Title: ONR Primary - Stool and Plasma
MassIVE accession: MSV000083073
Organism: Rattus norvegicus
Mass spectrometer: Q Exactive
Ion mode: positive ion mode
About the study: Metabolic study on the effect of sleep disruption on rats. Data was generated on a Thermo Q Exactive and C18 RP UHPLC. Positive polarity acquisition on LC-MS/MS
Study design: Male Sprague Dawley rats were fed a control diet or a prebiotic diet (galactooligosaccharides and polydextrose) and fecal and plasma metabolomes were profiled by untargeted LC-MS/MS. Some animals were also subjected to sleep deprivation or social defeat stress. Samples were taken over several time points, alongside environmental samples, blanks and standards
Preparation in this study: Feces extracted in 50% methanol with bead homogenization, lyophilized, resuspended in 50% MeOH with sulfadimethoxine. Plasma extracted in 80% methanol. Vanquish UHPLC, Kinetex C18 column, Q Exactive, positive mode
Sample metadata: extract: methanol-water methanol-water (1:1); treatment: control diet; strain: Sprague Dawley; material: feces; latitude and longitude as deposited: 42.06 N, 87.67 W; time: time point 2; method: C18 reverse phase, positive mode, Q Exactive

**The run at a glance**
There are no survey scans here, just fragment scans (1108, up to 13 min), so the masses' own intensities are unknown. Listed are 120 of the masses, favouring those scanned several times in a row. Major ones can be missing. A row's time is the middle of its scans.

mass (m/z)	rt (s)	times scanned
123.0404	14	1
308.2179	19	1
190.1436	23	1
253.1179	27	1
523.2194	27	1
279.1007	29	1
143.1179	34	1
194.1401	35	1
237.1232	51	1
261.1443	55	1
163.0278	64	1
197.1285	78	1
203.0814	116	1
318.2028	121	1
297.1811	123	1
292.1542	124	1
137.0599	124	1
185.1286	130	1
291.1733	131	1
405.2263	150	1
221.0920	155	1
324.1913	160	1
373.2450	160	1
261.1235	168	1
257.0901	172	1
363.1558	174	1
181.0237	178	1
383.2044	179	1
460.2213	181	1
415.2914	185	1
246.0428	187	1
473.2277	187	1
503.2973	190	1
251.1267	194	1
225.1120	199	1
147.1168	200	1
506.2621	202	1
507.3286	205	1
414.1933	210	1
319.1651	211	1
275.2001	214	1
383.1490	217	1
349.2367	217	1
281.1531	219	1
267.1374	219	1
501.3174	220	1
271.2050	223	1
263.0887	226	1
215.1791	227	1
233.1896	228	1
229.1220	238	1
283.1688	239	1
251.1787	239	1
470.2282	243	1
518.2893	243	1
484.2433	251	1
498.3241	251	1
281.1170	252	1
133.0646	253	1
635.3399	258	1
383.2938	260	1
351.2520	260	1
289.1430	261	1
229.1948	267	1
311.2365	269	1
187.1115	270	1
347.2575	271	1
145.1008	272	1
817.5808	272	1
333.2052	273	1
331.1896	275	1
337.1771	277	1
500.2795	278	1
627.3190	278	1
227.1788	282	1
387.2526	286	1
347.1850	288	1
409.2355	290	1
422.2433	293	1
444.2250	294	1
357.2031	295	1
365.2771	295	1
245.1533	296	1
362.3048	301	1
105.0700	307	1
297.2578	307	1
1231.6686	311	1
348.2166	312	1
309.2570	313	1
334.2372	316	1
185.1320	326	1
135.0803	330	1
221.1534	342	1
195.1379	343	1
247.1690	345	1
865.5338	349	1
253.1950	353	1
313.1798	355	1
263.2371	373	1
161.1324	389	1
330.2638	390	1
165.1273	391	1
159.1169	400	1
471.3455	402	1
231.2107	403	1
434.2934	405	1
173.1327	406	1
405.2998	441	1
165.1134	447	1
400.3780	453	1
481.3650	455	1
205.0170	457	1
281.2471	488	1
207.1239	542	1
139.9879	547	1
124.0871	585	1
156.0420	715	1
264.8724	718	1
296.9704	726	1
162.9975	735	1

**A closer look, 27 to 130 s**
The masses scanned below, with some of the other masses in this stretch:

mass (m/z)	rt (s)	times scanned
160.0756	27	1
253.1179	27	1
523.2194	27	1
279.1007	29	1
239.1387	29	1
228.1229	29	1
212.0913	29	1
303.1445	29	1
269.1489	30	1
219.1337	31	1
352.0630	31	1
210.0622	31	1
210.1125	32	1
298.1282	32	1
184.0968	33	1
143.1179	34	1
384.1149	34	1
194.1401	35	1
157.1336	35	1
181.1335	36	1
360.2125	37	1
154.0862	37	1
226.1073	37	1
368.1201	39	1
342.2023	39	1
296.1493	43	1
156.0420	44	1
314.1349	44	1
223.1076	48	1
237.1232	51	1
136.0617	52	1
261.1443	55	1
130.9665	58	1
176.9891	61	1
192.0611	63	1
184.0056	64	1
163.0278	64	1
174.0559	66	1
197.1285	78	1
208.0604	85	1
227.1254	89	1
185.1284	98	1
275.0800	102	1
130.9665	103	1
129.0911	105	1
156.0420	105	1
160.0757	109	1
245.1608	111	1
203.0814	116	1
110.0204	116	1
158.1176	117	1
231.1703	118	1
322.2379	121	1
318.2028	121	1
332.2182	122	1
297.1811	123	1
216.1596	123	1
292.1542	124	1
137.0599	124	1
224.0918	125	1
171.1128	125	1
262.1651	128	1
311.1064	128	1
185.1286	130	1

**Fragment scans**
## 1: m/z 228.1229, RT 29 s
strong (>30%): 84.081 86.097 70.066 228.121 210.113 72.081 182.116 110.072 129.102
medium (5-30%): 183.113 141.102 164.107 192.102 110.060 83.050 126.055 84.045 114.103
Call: Assigned ions: 210.113 C11H16NO3+, 86.097 C5H12N+, 84.081 C5H10N+, 70.066 C4H8N+. C11H18NO4+; most likely C11H17NO4 as [M+H]+. No structure assigned.
Ranked candidates for C11H17NO4 [M+H]+: CCC(C)C(NC(=O)C=CC(C)=O)C(=O)O (in silico), p=12%; CC(=O)C=CC(=O)NC(CC(C)C)C(=O)O (in silico), p=3%; not listed, p=85%

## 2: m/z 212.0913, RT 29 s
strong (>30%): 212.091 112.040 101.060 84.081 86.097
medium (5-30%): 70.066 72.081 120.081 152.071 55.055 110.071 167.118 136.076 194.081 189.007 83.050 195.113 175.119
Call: C10H14NO4+; most likely C10H13NO4 as [M+H]+. No structure assigned. A better scan would help confirm this.
Ranked candidates for C10H13NO4 [M+H]+: 6-Maleimidocaproic acid, O=C(O)CCCCCN1C(=O)C=CC1=O, p=21%; not listed, p=79%

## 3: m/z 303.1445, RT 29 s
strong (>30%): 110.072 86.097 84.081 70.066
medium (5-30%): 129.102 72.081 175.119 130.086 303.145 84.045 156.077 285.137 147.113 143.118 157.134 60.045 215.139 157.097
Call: Assigned product ions: 110.072 C5H8N3+, 86.097 C5H12N+, 84.081 C5H10N+. C15H19N4O3+; most likely C15H18N4O3 as [M+H]+. No structure assigned. Class: Carboxylic acids and derivatives.
Ranked candidates for C15H18N4O3 [M+H]+: Histidinyl-Phenylalanine, NC(Cc1cnc[nH]1)C(=O)NC(Cc1ccccc1)C(=O)O, p=16%; Phe-his, NC(Cc1ccccc1)C(=O)NC(Cc1cnc[nH]1)C(=O)O, p=6%; not listed, p=78%

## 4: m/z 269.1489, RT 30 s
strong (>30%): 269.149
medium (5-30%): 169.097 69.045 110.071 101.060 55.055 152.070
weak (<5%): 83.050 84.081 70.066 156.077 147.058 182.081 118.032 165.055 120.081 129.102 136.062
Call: Ion formula probably C13H21N2O4+. Another ion of the same compound would help confirm this.

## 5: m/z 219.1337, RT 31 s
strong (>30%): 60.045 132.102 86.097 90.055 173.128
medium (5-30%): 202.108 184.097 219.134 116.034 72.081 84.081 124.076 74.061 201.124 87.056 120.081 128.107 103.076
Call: Fragment formulas: 132.102 C6H14NO2+, 86.097 C5H12N+, 60.045 C2H6NO+. Tentatively Serylleucine, CC(C)CC(NC(=O)C(N)CO)C(=O)O or a related isomer (C9H18N2O4, [M+H]+).
Ranked candidates for C9H18N2O4 [M+H]+: Serylleucine, CC(C)CC(NC(=O)C(N)CO)C(=O)O, p=20%; Ser-Ile, CCC(C)C(NC(=O)C(N)CO)C(=O)O, p=19%; not listed, p=61%

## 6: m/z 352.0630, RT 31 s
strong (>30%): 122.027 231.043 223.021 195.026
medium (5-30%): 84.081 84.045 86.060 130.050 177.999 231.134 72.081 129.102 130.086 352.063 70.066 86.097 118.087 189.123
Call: Tentative formulas, best first: C11H18N3O6S2+, score 0.47. Precursor loses C5H7NO3 to 223.021. By mass alone: 130.050 C5H8NO3+, 86.060 C4H8NO+, 84.081 C5H10N+, 84.045 C4H6NO+, 72.081 C4H10N+. Commonly read as 84.081 (lysine or pipecolate immonium), 84.045 (glutamate or glutamine fragment), though other structures fit.

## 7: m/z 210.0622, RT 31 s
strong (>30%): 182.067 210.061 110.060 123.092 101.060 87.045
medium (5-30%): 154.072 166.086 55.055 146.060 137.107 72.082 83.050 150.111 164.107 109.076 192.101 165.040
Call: Fragments: 182.067 C6H8N5O2+, 154.072 C5H8N5O+, 87.045 C4H7O2+, 55.055 C4H7+. C7H8N5O3+; most likely C7H7N5O3 as [M+H]+. No structure assigned.
Ranked candidates for C7H7N5O3 [M+H]+: 2-amino-8-methyl-3,5-dihydropteridine-4,6,7-trione, Cn1c(=O)c(=O)[nH]c2c(=O)[nH]c(N)nc21, p=18%; 2-amino-3-methyl-5,8-dihydropteridine-4,6,7-trione, Cn1c(N)nc2[nH]c(=O)c(=O)[nH]c2c1=O, p=8%; Taylorflavin A, Cn1nc2[nH]c(=O)n(C)c(=O)c2nc1=O, p=3%; not listed, p=71%

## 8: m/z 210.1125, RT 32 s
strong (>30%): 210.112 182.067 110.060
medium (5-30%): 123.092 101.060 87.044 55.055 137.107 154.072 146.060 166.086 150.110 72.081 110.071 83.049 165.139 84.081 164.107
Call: Fragment formulas: 166.086 C9H12NO2+, 146.060 C9H8NO+, 110.060 C6H8NO+, 101.060 C5H9O2+, 87.044 C4H7O2+, 55.055 C4H7+. C11H16NO3+; most likely C11H15NO3 as [M+H]+. No structure assigned.

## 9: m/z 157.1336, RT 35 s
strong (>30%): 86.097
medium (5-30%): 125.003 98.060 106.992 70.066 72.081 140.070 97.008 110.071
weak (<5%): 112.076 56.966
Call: C8H17N2O+; most likely C8H16N2O as [M+H]+. No structure assigned.

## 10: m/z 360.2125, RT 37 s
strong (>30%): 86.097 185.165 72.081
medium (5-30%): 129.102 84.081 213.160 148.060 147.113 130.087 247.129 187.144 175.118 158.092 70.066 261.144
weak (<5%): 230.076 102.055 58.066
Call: Assigned product ions: 213.160 C11H21N2O2+, 185.165 C10H21N2O+, 129.102 C6H13N2O+, 86.097 C5H12N+, 84.081 C5H10N+, 72.081 C4H10N+. C16H30N3O6+; most likely C16H29N3O6 as [M+H]+. No structure assigned.
Ranked candidates for C16H29N3O6 [M+H]+: Val-Ile-Glu, CCC(C)C(NC(=O)C(N)C(C)C)C(=O)NC(CCC(=O)O)C(=O)O, p=6%; Leu-Val-Glu, CC(C)CC(N)C(=O)NC(C(=O)NC(CCC(=O)O)C(=O)O)C(C)C, p=4%; Ile-Val-Glu, CCC(C)C(N)C(=O)NC(C(=O)NC(CCC(=O)O)C(=O)O)C(C)C, p=4%; not listed, p=86%

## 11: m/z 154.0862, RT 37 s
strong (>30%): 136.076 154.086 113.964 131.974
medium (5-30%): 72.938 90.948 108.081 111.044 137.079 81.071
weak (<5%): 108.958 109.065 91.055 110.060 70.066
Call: Fragments: 136.076 C8H10NO+, 111.044 C6H7O2+, 109.065 C7H9O+, 108.081 C7H10N+, 81.071 C6H9+. Composition C8H12NO2+; not identified further.

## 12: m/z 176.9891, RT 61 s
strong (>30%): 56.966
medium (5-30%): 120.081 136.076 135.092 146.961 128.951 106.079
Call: Likely inorganic or metal-containing ion.

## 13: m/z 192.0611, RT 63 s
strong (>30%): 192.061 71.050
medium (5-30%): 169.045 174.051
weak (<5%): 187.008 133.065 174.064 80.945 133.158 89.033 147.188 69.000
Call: Precursor loses H2O to 174.051.

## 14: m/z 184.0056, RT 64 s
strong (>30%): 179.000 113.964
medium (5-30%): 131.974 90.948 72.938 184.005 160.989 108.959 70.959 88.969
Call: Likely inorganic or metal-containing ion.

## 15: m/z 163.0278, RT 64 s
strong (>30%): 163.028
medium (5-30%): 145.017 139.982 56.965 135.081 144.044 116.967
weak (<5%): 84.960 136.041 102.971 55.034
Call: Likely inorganic or metal-containing ion.

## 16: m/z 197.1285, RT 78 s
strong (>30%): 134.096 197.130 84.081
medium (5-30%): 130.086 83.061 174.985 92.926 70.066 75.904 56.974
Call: Assigned ions: 134.096 C9H12N+, 130.086 C6H12NO2+, 84.081 C5H10N+, 83.061 C4H7N2+, 70.066 C4H8N+. Likely alpha-Amino-1H-pyrrole-1-hexanoic acid, NC(CCCCn1cccc1)C(=O)O (C10H16N2O2, [M+H]+). Class: Carboxylic acids and derivatives.
Ranked candidates for C10H16N2O2 [M+H]+: alpha-Amino-1H-pyrrole-1-hexanoic acid, NC(CCCCn1cccc1)C(=O)O, p=71%; not listed, p=29%

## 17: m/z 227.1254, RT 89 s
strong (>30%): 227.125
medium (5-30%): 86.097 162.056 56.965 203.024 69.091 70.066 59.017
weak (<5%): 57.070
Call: By mass alone: 86.097 C5H12N+, 57.070 C4H9+. Commonly read as 86.097 (leucine or isoleucine immonium), though other structures fit.

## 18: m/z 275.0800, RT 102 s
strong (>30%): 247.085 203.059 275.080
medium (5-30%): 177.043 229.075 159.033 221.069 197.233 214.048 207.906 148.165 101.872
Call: Likely metal adduct ion.

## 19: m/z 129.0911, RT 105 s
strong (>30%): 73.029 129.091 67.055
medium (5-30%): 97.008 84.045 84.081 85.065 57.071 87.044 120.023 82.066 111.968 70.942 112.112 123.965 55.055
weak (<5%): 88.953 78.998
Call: Precursor loses C3H6 to 87.044, C4H8 to 73.029. By mass alone: 85.065 C5H9O+, 84.081 C5H10N+, 84.045 C4H6NO+, 73.029 C3H5O2+, 67.055 C5H7+. Commonly read as 84.081 (lysine or pipecolate immonium), 84.045 (glutamate or glutamine fragment), though other structures fit.

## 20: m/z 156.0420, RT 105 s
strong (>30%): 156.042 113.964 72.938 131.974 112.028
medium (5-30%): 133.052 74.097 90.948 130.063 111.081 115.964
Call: No annotation.

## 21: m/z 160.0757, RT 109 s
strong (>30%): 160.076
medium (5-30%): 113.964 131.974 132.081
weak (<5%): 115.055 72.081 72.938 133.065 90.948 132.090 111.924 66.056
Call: Composition C10H10NO+; not identified further.

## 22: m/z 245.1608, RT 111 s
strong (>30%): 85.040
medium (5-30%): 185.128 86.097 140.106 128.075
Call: Assigned ions: 185.128 C9H17N2O2+, 86.097 C5H12N+, 85.040 C3H5N2O+. Ion formula probably C10H21N4O3+.

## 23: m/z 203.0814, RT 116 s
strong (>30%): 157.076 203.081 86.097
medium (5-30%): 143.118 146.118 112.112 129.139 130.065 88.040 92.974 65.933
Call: Fragment formulas: 157.076 C10H9N2+, 130.065 C9H8N+, 88.040 C3H6NO2+. C11H11N2O2+; most likely C11H10N2O2 as [M+H]+. No structure assigned.

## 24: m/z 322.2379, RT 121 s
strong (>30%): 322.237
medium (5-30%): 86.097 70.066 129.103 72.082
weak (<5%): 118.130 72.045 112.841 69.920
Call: Assigned ions: 86.097 C5H12N+, 72.082 C4H10N+, 72.045 C3H6NO+, 70.066 C4H8N+. Ion formula probably C19H32NO3+.
Ranked candidates for C19H31NO3 [M+H]+: CCN(CC)CC1C(=O)OC2C1CCC(C)=CCCC1(C)OC21, p=17%; CCCN(C)CC1C(=O)OC2C1CCC(C)=CCCC1(C)OC21, p=12%; CC1=CCCC2(C)OC2C2OC(=O)C(CN(C)C(C)C)C2CC1, p=6%; not listed, p=65%

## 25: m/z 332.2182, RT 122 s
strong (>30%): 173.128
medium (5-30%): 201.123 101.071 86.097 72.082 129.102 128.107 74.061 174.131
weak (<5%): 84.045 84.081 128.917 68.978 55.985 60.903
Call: Fragment formulas: 201.123 C9H17N2O3+, 173.128 C8H17N2O2+, 101.071 C4H9N2O+, 86.097 C5H12N+. C15H30N3O5+; most likely C15H29N3O5 as [M+H]+. No structure assigned. Class: Carboxylic acids and derivatives.
Ranked candidates for C15H29N3O5 [M+H]+: Thr-Val-Leu, CC(C)CC(NC(=O)C(NC(=O)C(N)C(C)O)C(C)C)C(=O)O, p=21%; Thr-Val-Ile, CCC(C)C(NC(=O)C(NC(=O)C(N)C(C)O)C(C)C)C(=O)O, p=9%; not listed, p=70%

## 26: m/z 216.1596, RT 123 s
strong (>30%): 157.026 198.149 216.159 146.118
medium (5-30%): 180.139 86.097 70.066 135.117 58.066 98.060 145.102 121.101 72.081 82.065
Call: Ion formula probably C11H22NO3+.
Ranked candidates for C11H21NO3 [M+H]+: 4-amino-5-oxoundecanoic acid, CCCCCCC(=O)C(N)CCC(=O)O, p=7%; 4-amino-5-cyclohexyl-3-hydroxypentanoic acid, NC(CC1CCCCC1)C(O)CC(=O)O, p=3%; not listed, p=90%

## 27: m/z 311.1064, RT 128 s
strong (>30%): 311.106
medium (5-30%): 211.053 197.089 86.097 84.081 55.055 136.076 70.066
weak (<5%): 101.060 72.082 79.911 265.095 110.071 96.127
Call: By mass alone: 136.076 C8H10NO+, 101.060 C5H9O2+, 86.097 C5H12N+, 84.081 C5H10N+, 70.066 C4H8N+. Commonly read as 136.076 (tyrosine immonium), 86.097 (leucine or isoleucine immonium), 84.081 (lysine or pipecolate immonium), though other structures fit.

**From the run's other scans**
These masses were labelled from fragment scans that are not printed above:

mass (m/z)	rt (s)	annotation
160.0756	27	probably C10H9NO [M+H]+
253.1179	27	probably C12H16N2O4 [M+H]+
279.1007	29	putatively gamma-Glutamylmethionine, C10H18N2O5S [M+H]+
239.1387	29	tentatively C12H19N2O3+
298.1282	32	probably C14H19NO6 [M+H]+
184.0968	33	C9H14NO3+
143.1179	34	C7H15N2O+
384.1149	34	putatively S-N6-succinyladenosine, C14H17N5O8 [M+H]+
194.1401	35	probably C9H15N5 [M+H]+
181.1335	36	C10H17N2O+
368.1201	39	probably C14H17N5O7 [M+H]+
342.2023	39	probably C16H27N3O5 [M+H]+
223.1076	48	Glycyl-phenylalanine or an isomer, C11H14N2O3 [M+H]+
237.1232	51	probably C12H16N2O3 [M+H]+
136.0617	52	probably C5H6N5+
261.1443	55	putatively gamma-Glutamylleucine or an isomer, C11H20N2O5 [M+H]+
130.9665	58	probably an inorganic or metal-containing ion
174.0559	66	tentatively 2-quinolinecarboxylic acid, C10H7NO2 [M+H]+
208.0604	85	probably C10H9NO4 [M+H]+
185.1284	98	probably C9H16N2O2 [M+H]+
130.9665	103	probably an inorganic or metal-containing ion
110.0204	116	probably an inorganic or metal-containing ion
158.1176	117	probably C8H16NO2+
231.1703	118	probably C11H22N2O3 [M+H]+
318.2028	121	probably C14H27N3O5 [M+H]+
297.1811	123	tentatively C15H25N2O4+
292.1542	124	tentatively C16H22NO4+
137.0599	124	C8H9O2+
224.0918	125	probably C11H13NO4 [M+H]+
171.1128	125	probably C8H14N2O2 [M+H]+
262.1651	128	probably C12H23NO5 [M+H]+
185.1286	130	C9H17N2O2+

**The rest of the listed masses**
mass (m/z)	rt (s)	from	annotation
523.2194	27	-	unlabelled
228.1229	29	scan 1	probably C11H17NO4 [M+H]+
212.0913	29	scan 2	probably C10H13NO4 [M+H]+
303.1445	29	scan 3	probably C15H18N4O3 [M+H]+
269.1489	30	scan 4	tentatively C13H21N2O4+
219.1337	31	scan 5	tentatively Serylleucine or an isomer, C9H18N2O4 [M+H]+
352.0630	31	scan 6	unlabelled
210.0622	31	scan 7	probably C7H7N5O3 [M+H]+
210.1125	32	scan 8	probably C11H15NO3 [M+H]+
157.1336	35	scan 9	probably C8H16N2O [M+H]+
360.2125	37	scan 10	probably C16H29N3O6 [M+H]+
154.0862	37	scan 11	probably C8H12NO2+
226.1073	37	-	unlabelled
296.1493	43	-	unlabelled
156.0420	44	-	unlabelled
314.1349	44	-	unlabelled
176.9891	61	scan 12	probably an inorganic or metal-containing ion
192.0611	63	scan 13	unlabelled
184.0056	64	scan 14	probably an inorganic or metal-containing ion
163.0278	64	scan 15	probably an inorganic or metal-containing ion
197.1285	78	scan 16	likely alpha-Amino-1H-pyrrole-1-hexanoic acid, C10H16N2O2 [M+H]+
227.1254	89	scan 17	unlabelled
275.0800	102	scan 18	probably a metal adduct ion
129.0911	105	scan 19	unlabelled
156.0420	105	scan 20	unlabelled
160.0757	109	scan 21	probably C10H10NO+
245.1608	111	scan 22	tentatively C10H21N4O3+
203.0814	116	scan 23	probably C11H10N2O2 [M+H]+
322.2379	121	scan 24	tentatively C19H32NO3+
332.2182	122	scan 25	probably C15H29N3O5 [M+H]+
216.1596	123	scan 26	tentatively C11H22NO3+
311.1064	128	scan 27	unlabelled